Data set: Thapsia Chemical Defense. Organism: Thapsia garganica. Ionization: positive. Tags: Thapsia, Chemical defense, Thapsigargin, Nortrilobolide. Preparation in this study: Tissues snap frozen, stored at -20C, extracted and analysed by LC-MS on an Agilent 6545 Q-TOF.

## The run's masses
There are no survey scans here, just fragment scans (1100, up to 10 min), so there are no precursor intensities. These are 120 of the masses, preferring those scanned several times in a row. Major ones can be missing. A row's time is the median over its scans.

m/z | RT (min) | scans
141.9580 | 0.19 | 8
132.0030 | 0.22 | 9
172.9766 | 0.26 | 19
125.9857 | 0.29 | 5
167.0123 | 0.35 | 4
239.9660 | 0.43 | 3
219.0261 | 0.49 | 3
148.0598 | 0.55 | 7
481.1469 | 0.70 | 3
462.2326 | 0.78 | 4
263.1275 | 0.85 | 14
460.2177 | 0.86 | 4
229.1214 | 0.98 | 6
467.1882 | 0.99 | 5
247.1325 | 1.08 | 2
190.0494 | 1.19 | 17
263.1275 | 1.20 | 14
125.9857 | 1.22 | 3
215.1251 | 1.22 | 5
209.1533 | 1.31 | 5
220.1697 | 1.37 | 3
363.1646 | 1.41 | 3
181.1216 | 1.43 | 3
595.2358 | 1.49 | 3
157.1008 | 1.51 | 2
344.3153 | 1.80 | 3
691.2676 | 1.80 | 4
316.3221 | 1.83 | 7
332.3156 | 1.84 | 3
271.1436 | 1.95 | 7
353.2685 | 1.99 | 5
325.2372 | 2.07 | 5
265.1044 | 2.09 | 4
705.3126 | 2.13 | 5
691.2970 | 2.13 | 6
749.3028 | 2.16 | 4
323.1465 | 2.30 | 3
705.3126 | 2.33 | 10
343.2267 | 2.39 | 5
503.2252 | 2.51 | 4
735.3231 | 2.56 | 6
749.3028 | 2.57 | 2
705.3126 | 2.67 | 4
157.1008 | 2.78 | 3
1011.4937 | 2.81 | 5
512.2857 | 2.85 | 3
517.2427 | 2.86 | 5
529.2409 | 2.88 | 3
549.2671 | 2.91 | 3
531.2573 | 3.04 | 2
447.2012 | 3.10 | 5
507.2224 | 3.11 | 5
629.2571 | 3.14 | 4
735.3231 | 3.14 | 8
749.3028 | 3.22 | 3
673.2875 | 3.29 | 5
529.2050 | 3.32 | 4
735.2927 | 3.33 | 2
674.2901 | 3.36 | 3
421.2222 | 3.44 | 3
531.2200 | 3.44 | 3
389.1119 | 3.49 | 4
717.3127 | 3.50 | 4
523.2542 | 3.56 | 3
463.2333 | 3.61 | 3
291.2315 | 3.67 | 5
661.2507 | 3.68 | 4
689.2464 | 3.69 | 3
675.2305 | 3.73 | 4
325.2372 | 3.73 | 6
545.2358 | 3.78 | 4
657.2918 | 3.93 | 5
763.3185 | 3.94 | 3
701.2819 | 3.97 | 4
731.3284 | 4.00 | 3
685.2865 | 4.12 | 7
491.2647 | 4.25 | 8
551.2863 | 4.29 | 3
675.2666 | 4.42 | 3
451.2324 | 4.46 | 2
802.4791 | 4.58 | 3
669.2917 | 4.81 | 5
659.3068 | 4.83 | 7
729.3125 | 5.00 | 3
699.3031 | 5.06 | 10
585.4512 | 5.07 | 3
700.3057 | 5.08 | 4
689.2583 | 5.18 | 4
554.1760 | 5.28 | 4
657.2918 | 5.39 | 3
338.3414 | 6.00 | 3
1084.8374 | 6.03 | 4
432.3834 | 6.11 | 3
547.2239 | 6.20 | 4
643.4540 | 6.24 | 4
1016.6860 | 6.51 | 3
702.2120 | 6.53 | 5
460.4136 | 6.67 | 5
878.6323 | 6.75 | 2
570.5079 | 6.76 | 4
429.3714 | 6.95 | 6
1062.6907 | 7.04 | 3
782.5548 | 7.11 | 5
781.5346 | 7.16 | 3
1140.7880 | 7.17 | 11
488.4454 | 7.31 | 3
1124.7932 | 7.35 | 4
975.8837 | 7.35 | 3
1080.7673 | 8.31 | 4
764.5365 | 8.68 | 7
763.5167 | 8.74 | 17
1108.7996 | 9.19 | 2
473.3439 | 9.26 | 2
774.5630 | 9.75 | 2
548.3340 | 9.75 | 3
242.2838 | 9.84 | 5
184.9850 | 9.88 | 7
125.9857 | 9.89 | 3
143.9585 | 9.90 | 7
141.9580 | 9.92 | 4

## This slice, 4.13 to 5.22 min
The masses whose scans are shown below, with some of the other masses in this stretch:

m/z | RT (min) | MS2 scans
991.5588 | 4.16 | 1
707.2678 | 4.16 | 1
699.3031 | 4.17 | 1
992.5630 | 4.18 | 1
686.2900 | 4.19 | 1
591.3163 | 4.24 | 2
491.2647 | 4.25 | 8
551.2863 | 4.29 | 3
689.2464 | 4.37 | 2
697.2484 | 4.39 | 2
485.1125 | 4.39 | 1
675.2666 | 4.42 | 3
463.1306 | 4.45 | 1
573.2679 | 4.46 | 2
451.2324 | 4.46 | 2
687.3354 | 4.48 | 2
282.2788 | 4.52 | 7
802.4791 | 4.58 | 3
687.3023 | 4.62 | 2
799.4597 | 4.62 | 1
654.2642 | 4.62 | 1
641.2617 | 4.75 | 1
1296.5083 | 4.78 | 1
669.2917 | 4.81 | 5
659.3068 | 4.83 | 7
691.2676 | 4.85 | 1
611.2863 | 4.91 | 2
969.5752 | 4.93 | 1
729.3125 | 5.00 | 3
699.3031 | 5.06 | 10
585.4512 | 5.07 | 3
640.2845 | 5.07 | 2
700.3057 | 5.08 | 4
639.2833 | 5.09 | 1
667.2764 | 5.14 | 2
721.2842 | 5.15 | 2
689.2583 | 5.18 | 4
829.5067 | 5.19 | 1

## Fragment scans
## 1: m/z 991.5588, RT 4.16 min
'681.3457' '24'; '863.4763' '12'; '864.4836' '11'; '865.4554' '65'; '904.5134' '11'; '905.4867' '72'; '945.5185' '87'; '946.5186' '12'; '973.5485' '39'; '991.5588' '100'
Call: Mass differences fit H2O to 973.5485, C2H6O to 945.5185. No formula scored well. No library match.

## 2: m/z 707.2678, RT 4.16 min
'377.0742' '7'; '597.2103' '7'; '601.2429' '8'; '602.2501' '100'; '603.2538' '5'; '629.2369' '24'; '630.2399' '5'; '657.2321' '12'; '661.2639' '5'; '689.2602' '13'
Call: Likely formula C37H40N4O9 ([M+Na]+, ion C37H40N4NaO9+). Class: Tetrapyrroles and derivatives. Another ion of the same compound would help confirm this.
Annotated peaks: 689.2602 = C37H38N4NaO8+; 661.2639 = C36H38N4NaO7+

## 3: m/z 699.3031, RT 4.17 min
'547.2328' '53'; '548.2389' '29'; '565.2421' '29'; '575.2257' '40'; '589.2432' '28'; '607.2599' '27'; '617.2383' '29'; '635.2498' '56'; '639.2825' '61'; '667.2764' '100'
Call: Likely formula C38H42N4O9 ([M+H]+, ion C38H43N4O9+). Class: Tetrapyrroles and derivatives.
Ranked candidates for C38H42N4O9 [M+H]+: COC(=O)CCC1=C(CC(=O)OC)c2cc3[nH]c(cc4nc(cc5[nH]c(cc1n2)c(CCC(=O)OC)c5CC(=O)OC)C(C)(C)C4=O)c(C)c3C 0.13; COC(=O)CCC1=C(CC(=O)OC)c2cc3[nH]c(cc4nc(cc5[nH]c(cc1n2)c(CCC(=O)OC)c5CC(=O)OC)C(=O)C4(C)C)c(C)c3C 0.07; not listed 0.80
Annotated peaks: 667.2764 = C37H39N4O8+; 639.2825 = C36H39N4O7+; 635.2498 = C36H35N4O7+; 617.2383 = C36H33N4O6+; 607.2599 = C33H39N2O9+; 575.2257 = C33H35O9+

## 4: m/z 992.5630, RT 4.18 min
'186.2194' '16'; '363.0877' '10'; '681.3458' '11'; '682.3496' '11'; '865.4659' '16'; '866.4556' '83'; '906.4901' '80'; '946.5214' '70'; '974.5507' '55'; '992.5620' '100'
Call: Mass differences fit H2O to 974.5507, C2H6O to 946.5214. No formula scored well. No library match.

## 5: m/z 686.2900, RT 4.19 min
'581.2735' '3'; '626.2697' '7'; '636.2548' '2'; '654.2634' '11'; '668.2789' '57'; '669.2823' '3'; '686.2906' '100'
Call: Likely formula C37H40N4O9 ([M+H]+, ion C37H41N4O9+). The selected precursor is its M+1 isotope peak.

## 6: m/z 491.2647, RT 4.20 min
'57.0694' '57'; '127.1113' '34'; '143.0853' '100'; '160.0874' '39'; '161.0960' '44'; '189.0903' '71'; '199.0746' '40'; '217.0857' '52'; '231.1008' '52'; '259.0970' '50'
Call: Likely formula C27H38O8 ([M+H]+, ion C27H39O8+). This scan alone may not settle the call.
Annotated peaks: 259.0970 = C15H15O4+; 231.1008 = C14H15O3+; 217.0857 = C13H13O3+; 199.0746 = C13H11O2+; 189.0903 = C12H13O2+; 161.0960 = C11H13O+; 160.0874 = C11H12O+•; 143.0853 = C11H11+; 127.1113 = C8H15O+; 57.0694 = C4H9+

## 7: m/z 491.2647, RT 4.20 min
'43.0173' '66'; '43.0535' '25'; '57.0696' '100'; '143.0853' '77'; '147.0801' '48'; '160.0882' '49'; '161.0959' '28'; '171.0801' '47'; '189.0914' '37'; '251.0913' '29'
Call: The ion is C27H39O8+.
Annotated peaks: 251.0913 = C13H15O5+; 189.0914 = C12H13O2+; 171.0801 = C12H11O+; 161.0959 = C11H13O+; 160.0882 = C11H12O+•; 147.0801 = C10H11O+; 143.0853 = C11H11+; 57.0696 = C4H9+; 43.0535 = C3H7+; 43.0173 = C2H3O+

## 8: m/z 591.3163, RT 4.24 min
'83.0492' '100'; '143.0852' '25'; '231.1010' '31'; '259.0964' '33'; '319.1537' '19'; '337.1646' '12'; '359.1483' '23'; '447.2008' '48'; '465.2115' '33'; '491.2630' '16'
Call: Tentative composition C32H47O10+.
Annotated peaks: 491.2630 = C27H39O8+; 465.2115 = C24H33O9+; 447.2008 = C24H31O8+; 359.1483 = C20H23O6+; 337.1646 = C18H25O6+; 319.1537 = C18H23O5+; 259.0964 = C15H15O4+; 231.1010 = C14H15O3+; 143.0852 = C11H11+; 83.0492 = C5H7O+

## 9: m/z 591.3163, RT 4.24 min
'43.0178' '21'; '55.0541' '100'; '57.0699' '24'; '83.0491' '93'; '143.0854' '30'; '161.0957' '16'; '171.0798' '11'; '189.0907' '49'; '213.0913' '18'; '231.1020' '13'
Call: The ion is C32H47O10+.
Annotated peaks: 231.1020 = C14H15O3+; 213.0913 = C14H13O2+; 189.0907 = C12H13O2+; 171.0798 = C12H11O+; 161.0957 = C11H13O+; 143.0854 = C11H11+; 83.0491 = C5H7O+; 57.0699 = C4H9+; 55.0541 = C4H7+; 43.0178 = C2H3O+

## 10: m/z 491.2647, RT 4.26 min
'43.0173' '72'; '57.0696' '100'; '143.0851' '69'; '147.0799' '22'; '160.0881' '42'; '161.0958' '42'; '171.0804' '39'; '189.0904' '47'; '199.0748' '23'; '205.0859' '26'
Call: The ion is C27H39O8+.
Annotated peaks: 205.0859 = C12H13O3+; 199.0748 = C13H11O2+; 189.0904 = C12H13O2+; 171.0804 = C12H11O+; 161.0958 = C11H13O+; 160.0881 = C11H12O+•; 147.0799 = C10H11O+; 143.0851 = C11H11+; 57.0696 = C4H9+; 43.0173 = C2H3O+

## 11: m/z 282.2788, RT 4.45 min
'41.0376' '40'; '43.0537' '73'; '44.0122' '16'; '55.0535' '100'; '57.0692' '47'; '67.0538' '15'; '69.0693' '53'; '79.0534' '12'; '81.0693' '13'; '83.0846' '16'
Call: Likely formula C18H35NO ([M+H]+, ion C18H36NO+).
Annotated peaks: 83.0846 = C6H11+; 81.0693 = C6H9+; 79.0534 = C6H7+; 69.0693 = C5H9+; 67.0538 = C5H7+; 57.0692 = C4H9+; 55.0535 = C4H7+; 44.0122 = CH2NO+; 43.0537 = C3H7+; 41.0376 = C3H5+

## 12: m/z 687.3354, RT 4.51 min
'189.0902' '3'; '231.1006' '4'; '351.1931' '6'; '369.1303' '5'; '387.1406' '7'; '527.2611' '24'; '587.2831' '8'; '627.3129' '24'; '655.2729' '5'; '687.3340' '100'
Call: Likely formula C35H52O12 ([M+Na]+, ion C35H52NaO12+). Class: Carboxylic acids and derivatives.
Ranked candidates for C35H52O12 [M+Na]+: CC=C(C)C(=O)OC1C(C)=C2C(C1OC(=O)CCCCCCC)C(C)(OC(C)=O)CC(OC(=O)C(C)CC)C1(O)C2OC(=O)C1(C)O 0.22; CC=C(C)C(=O)OC1C(C)=C2C(C1OC(=O)CCCC(C)CC)C(C)(OC(C)=O)CC(OC(=O)C(C)CC)C1(O)C2OC(=O)C1(C)O 0.07; CC=C(C)C(=O)OC1C(C)=C2C(C1OC(=O)CCCCC(C)C)C(C)(OC(C)=O)CC(OC(=O)C(C)CC)C1(O)C2OC(=O)C1(C)O 0.03; not listed 0.68
Annotated peaks: 687.3340 = C35H52NaO12+ precursor; 627.3129 = C33H48NaO10+; 231.1006 = C14H15O3+; 189.0902 = C12H13O2+

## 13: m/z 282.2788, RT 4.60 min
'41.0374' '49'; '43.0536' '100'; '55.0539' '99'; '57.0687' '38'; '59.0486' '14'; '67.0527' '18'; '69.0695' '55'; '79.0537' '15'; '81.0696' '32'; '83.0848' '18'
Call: The ion is C18H36NO+.
Annotated peaks: 83.0848 = C6H11+; 81.0696 = C6H9+; 79.0537 = C6H7+; 69.0695 = C5H9+; 59.0486 = C3H7O+; 57.0687 = C4H9+; 55.0539 = C4H7+; 43.0536 = C3H7+; 41.0374 = C3H5+

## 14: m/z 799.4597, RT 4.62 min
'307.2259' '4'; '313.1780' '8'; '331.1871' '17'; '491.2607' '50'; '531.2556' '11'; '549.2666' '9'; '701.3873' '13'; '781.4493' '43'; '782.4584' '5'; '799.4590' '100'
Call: Likely formula C43H68O12 ([M+Na]+, ion C43H68NaO12+).
Annotated peaks: 799.4590 = C43H68NaO12+ precursor; 781.4493 = C43H66NaO11+

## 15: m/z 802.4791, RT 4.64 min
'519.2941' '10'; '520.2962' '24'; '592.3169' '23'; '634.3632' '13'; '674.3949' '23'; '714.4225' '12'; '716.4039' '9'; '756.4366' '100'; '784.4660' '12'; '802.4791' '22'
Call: Mass differences fit H2O to 784.4660, C2H6O to 756.4366. No formula scored well. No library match.

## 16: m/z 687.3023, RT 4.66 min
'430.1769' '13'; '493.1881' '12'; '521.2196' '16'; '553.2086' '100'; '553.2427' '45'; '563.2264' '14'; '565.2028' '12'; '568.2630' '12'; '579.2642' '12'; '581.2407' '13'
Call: Likely formula C37H42N4O9 ([M+H]+, ion C37H43N4O9+).
Annotated peaks: 581.2407 = C33H33N4O6+; 579.2642 = C36H37NO6+•; 568.2630 = C30H38N3O8+; 565.2028 = C29H31N3O9+•; 563.2264 = C32H35O9+

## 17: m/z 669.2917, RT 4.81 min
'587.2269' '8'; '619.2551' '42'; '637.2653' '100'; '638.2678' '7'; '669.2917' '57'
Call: Tentative composition C37H41N4O8+.
Annotated peaks: 669.2917 = C37H41N4O8+ precursor; 637.2653 = C36H37N4O7+; 619.2551 = C36H35N4O6+; 587.2269 = C35H31N4O5+

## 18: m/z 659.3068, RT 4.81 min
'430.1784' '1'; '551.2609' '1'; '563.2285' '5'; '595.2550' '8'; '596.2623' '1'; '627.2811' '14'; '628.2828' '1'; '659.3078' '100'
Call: Likely formula C36H42N4O8 ([M+H]+, ion C36H43N4O8+). Class: Tetrapyrroles and derivatives.
Ranked candidates for C36H42N4O8 [M+H]+: CCc1c(C)c2[nH]c1=Cc1[nH]c(c(C(=O)OC)c1C)C(CC(=O)OC)=C1NC(=Cc3[nH]c(c(C(=O)O)c3C)C=2)C(C)C1CCC(=O)OC 0.15; not listed 0.85
Annotated peaks: 659.3078 = C36H43N4O8+ precursor; 627.2811 = C35H39N4O7+; 595.2550 = C34H35N4O6+; 563.2285 = C33H31N4O5+

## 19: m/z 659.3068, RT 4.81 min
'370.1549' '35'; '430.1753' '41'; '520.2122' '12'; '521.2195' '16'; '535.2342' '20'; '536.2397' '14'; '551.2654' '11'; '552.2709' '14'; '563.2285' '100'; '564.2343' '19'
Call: Likely formula C36H42N4O8 ([M+H]+, ion C36H43N4O8+). Class: Tetrapyrroles and derivatives.
Ranked candidates for C36H42N4O8 [M+H]+: CCc1c(C)c2[nH]c1=Cc1[nH]c(c(C(=O)OC)c1C)C(CC(=O)OC)=C1NC(=Cc3[nH]c(c(C(=O)O)c3C)C=2)C(C)C1CCC(=O)OC 0.10; not listed 0.90
Annotated peaks: 563.2285 = C33H31N4O5+; 520.2122 = C33H30NO5+; 430.1753 = C25H24N3O4+; 370.1549 = C23H20N3O2+

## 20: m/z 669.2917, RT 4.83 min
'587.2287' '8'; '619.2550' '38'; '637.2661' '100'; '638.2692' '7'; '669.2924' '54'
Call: Tentative composition C37H41N4O8+.
Annotated peaks: 669.2924 = C37H41N4O8+ precursor; 637.2661 = C36H37N4O7+; 619.2550 = C36H35N4O6+; 587.2287 = C35H31N4O5+

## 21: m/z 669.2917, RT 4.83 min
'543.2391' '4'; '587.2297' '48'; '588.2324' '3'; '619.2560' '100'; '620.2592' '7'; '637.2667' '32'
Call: Tentative composition C37H41N4O8+.
Annotated peaks: 637.2667 = C36H37N4O7+; 619.2560 = C36H35N4O6+; 587.2297 = C35H31N4O5+

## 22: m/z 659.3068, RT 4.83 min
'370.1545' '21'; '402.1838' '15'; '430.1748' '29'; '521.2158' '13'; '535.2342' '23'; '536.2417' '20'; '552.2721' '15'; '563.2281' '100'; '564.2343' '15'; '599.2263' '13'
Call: Likely formula C36H42N4O8 ([M+H]+, ion C36H43N4O8+). Class: Tetrapyrroles and derivatives.
Ranked candidates for C36H42N4O8 [M+H]+: CCc1c(C)c2[nH]c1=Cc1[nH]c(c(C(=O)OC)c1C)C(CC(=O)OC)=C1NC(=Cc3[nH]c(c(C(=O)O)c3C)C=2)C(C)C1CCC(=O)OC 0.10; not listed 0.90
Annotated peaks: 599.2263 = C33H33N3O8+•; 563.2281 = C33H31N4O5+; 521.2158 = C30H33O8+; 430.1748 = C25H24N3O4+; 370.1545 = C23H20N3O2+

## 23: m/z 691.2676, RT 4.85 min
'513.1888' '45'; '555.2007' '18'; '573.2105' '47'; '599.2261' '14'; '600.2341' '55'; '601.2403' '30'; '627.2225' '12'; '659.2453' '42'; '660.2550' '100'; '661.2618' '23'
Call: Tentative composition C37H40N4NaO8+. Another ion of the same compound would help confirm this.
Annotated peaks: 661.2618 = C36H38N4NaO7+; 660.2550 = C36H37N4NaO7+•; 659.2453 = C36H36N4NaO7+

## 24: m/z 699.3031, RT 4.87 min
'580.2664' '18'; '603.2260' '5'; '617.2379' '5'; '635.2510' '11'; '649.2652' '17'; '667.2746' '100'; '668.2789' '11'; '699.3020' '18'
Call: Likely formula C38H42N4O9 ([M+H]+, ion C38H43N4O9+). Class: Tetrapyrroles and derivatives.
Ranked candidates for C38H42N4O9 [M+H]+: COC(=O)CCC1=C(CC(=O)OC)c2cc3[nH]c(cc4nc(cc5[nH]c(cc1n2)c(CCC(=O)OC)c5CC(=O)OC)C(C)(C)C4=O)c(C)c3C 0.11; COC(=O)CCC1=C(CC(=O)OC)c2cc3[nH]c(cc4nc(cc5[nH]c(cc1n2)c(CCC(=O)OC)c5CC(=O)OC)C(=O)C4(C)C)c(C)c3C 0.07; not listed 0.82
Annotated peaks: 699.3020 = C38H43N4O9+ precursor; 667.2746 = C37H39N4O8+; 649.2652 = C37H37N4O7+; 635.2510 = C36H35N4O7+; 617.2379 = C36H33N4O6+; 603.2260 = C35H31N4O6+

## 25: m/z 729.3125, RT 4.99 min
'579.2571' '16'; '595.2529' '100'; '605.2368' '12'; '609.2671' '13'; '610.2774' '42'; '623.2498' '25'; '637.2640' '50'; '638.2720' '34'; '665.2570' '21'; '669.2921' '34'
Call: Mass differences fit C2H4O2 to 669.2921. Candidate ion formulas, none certain: C39H45N4O10+ 0.29. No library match.

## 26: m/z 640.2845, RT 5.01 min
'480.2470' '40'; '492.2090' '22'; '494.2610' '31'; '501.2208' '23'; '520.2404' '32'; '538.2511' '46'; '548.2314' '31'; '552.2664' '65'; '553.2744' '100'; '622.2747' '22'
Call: Mass differences fit H2O to 622.2747. No formula scored well. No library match.

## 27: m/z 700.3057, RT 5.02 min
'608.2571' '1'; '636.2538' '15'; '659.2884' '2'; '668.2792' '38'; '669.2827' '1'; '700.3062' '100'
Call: Likely formula C38H42N4O9 ([M+H]+, ion C38H43N4O9+). Class: Tetrapyrroles and derivatives. The selected precursor is its M+1 isotope peak.

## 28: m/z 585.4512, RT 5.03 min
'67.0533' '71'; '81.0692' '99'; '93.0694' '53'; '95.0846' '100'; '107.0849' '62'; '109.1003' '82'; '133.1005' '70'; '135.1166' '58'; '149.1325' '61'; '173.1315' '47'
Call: Tentative composition C37H61O5+.
Annotated peaks: 173.1315 = C13H17+; 149.1325 = C11H17+; 135.1166 = C10H15+; 133.1005 = C10H13+; 109.1003 = C8H13+; 107.0849 = C8H11+; 95.0846 = C7H11+; 93.0694 = C7H9+; 81.0692 = C6H9+; 67.0533 = C5H7+

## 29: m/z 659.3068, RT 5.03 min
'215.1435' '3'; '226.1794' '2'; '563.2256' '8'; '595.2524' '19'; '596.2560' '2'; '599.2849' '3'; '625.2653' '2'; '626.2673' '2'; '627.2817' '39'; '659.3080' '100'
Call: Likely formula C36H42N4O8 ([M+H]+, ion C36H43N4O8+). Class: Tetrapyrroles and derivatives.
Ranked candidates for C36H42N4O8 [M+H]+: CCc1c(C)c2[nH]c1=Cc1[nH]c(c(C(=O)OC)c1C)C(CC(=O)OC)=C1NC(=Cc3[nH]c(c(C(=O)O)c3C)C=2)C(C)C1CCC(=O)OC 0.14; not listed 0.86
Annotated peaks: 659.3080 = C36H43N4O8+ precursor; 627.2817 = C35H39N4O7+; 625.2653 = C35H37N4O7+; 599.2849 = C34H39N4O6+; 595.2524 = C34H35N4O6+; 563.2256 = C33H31N4O5+; 226.1794 = C13H24NO2+; 215.1435 = C15H19O+

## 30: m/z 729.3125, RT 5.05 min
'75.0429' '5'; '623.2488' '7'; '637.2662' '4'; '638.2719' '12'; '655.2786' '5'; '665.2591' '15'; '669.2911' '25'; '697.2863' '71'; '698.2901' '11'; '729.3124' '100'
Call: Tentative composition C39H45N4O10+. Class: Tetrapyrroles and derivatives.
Ranked candidates for C39H44N4O10 [M+H]+: COCC1=C(C)C2=CC3=C(O)C(C)(C)C(=CC4=NC(=CC5=NC(=CC1=N2)C(CC(=O)OC)=C5CCC(=O)OC)C(CCC(=O)OC)=C4CC(=O)OC)N3 0.11; COCC1=C(C)C2=NC1=CC1=NC(=CC3=NC(=CC4=C(O)C(C)(C)C(=C2)N4)C(CC(=O)OC)=C3CCC(=O)OC)C(CCC(=O)OC)=C1CC(=O)OC 0.10; COC(=O)CCC1c2nc(cc3[nH]c(cc4[nH]c(cc5nc(c2CC(=O)OC)C(C(=O)OC)=C5C)c(CC(=O)OC)c4C)c(CC(=O)OC)c3C)C1C (in silico) 0.06; not listed 0.73
Annotated peaks: 729.3124 = C39H45N4O10+ precursor; 697.2863 = C38H41N4O9+; 669.2911 = C37H41N4O8+; 665.2591 = C37H37N4O8+; 655.2786 = C36H39N4O8+; 637.2662 = C36H37N4O7+; 623.2488 = C35H35N4O7+; 75.0429 = C3H7O2+

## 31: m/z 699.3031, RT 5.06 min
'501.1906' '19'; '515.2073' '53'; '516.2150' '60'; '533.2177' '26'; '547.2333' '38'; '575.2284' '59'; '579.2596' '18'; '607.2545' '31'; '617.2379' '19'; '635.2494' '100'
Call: Likely formula C38H42N4O9 ([M+H]+, ion C38H43N4O9+). Class: Tetrapyrroles and derivatives.
Annotated peaks: 635.2494 = C36H35N4O7+; 617.2379 = C36H33N4O6+; 607.2545 = C35H35N4O6+; 575.2284 = C33H35O9+; 515.2073 = C31H31O7+; 501.1906 = C30H29O7+

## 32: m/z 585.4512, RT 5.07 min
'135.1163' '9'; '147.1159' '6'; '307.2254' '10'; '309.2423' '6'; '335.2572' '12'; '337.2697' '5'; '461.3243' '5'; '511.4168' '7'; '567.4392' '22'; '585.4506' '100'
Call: Tentative composition C37H61O5+.
Annotated peaks: 585.4506 = C37H61O5+ precursor; 567.4392 = C37H59O4+; 511.4168 = C34H55O3+; 461.3243 = C28H45O5+; 335.2572 = C21H35O3+; 309.2423 = C19H33O3+; 307.2254 = C19H31O3+; 147.1159 = C11H15+; 135.1163 = C10H15+

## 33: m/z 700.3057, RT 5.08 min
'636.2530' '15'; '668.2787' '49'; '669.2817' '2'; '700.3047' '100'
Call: Likely formula C38H42N4O9 ([M+H]+, ion C38H43N4O9+). Class: Tetrapyrroles and derivatives. The selected precursor is its M+1 isotope peak.

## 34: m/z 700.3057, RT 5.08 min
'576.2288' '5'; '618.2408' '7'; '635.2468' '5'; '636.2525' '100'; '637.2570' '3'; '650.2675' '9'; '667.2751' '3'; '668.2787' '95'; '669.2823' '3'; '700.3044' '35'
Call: Likely formula C38H42N4O9 ([M+H]+, ion C38H43N4O9+). Class: Tetrapyrroles and derivatives. The selected precursor is its M+1 isotope peak.

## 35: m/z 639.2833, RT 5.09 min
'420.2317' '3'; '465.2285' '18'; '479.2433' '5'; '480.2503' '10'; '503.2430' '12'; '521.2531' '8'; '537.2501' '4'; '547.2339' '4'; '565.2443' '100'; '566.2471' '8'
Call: Tentative composition C36H39N4O7+.
Annotated peaks: 565.2443 = C33H33N4O5+; 547.2339 = C33H31N4O4+; 537.2501 = C32H33N4O4+

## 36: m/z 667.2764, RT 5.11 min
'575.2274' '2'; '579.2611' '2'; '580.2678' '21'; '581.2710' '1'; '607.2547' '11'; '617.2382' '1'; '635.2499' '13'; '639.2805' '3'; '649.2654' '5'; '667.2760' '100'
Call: Likely formula C37H38N4O8 ([M+H]+, ion C37H39N4O8+). Class: Tetrapyrroles and derivatives.
Annotated peaks: 667.2760 = C37H39N4O8+ precursor; 649.2654 = C37H37N4O7+; 639.2805 = C36H39N4O7+; 635.2499 = C36H35N4O7+; 617.2382 = C36H33N4O6+; 607.2547 = C35H35N4O6+; 579.2611 = C34H35N4O5+; 575.2274 = C34H31N4O5+

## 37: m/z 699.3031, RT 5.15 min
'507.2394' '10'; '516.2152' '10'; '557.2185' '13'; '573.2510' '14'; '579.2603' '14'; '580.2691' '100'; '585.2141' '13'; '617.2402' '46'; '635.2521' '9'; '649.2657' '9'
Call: Likely formula C38H42N4O9 ([M+H]+, ion C38H43N4O9+). Class: Tetrapyrroles and derivatives.
Annotated peaks: 649.2657 = C37H37N4O7+; 635.2521 = C36H35N4O7+; 617.2402 = C36H33N4O6+; 580.2691 = C36H38NO6+

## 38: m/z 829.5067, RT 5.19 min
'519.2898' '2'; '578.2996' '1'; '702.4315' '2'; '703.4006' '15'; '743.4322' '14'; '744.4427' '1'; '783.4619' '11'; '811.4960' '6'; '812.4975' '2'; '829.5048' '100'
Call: Mass differences fit H2O to 811.4960, C2H6O to 783.4619. No formula scored well. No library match.

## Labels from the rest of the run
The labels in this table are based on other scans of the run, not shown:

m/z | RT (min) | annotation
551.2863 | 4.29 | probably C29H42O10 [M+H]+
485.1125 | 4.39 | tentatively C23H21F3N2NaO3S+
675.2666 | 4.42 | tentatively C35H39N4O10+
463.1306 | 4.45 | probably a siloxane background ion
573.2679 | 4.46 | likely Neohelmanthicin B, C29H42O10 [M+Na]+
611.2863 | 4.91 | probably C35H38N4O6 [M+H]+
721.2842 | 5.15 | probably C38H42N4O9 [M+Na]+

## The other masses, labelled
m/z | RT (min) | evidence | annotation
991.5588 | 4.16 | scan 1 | no label
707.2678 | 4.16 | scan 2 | probably C37H40N4O9 [M+Na]+
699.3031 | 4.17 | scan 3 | probably C38H42N4O9 [M+H]+
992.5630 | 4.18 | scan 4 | no label
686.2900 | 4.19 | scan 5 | perhaps an isotope peak of C37H41N4O9+
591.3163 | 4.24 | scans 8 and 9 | tentatively C32H47O10+
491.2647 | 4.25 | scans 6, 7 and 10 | probably C27H38O8 [M+H]+
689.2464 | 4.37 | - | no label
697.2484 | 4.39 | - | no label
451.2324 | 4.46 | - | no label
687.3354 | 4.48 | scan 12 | probably C35H52O12 [M+Na]+
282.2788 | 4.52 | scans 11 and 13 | probably C18H35NO [M+H]+
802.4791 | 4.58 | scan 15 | no label
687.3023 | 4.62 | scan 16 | probably C37H42N4O9 [M+H]+
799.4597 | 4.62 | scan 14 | probably C43H68O12 [M+Na]+
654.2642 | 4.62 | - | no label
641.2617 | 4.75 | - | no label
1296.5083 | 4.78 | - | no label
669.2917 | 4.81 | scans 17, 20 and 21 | tentatively C37H41N4O8+
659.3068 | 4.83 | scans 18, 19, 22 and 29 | probably C36H42N4O8 [M+H]+
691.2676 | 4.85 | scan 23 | tentatively C37H40N4NaO8+
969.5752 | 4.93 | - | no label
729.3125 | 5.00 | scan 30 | tentatively C39H45N4O10+
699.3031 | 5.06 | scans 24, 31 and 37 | probably C38H42N4O9 [M+H]+
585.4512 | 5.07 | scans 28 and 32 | tentatively C37H61O5+
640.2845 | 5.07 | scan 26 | no label
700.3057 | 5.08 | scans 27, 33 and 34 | perhaps an isotope peak of C38H43N4O9+
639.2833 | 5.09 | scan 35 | tentatively C36H39N4O7+
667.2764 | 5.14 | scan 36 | probably C37H38N4O8 [M+H]+
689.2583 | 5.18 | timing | probably [M+Na]+ of the molecule that gives 667.2764 (C37H38N4O8)
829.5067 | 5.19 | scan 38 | no label

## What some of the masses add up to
- At 5.14 min, 2 masses probably come from one molecule, C37H38N4O8: 667.2764 [M+H]+ and 689.2583 [M+Na]+.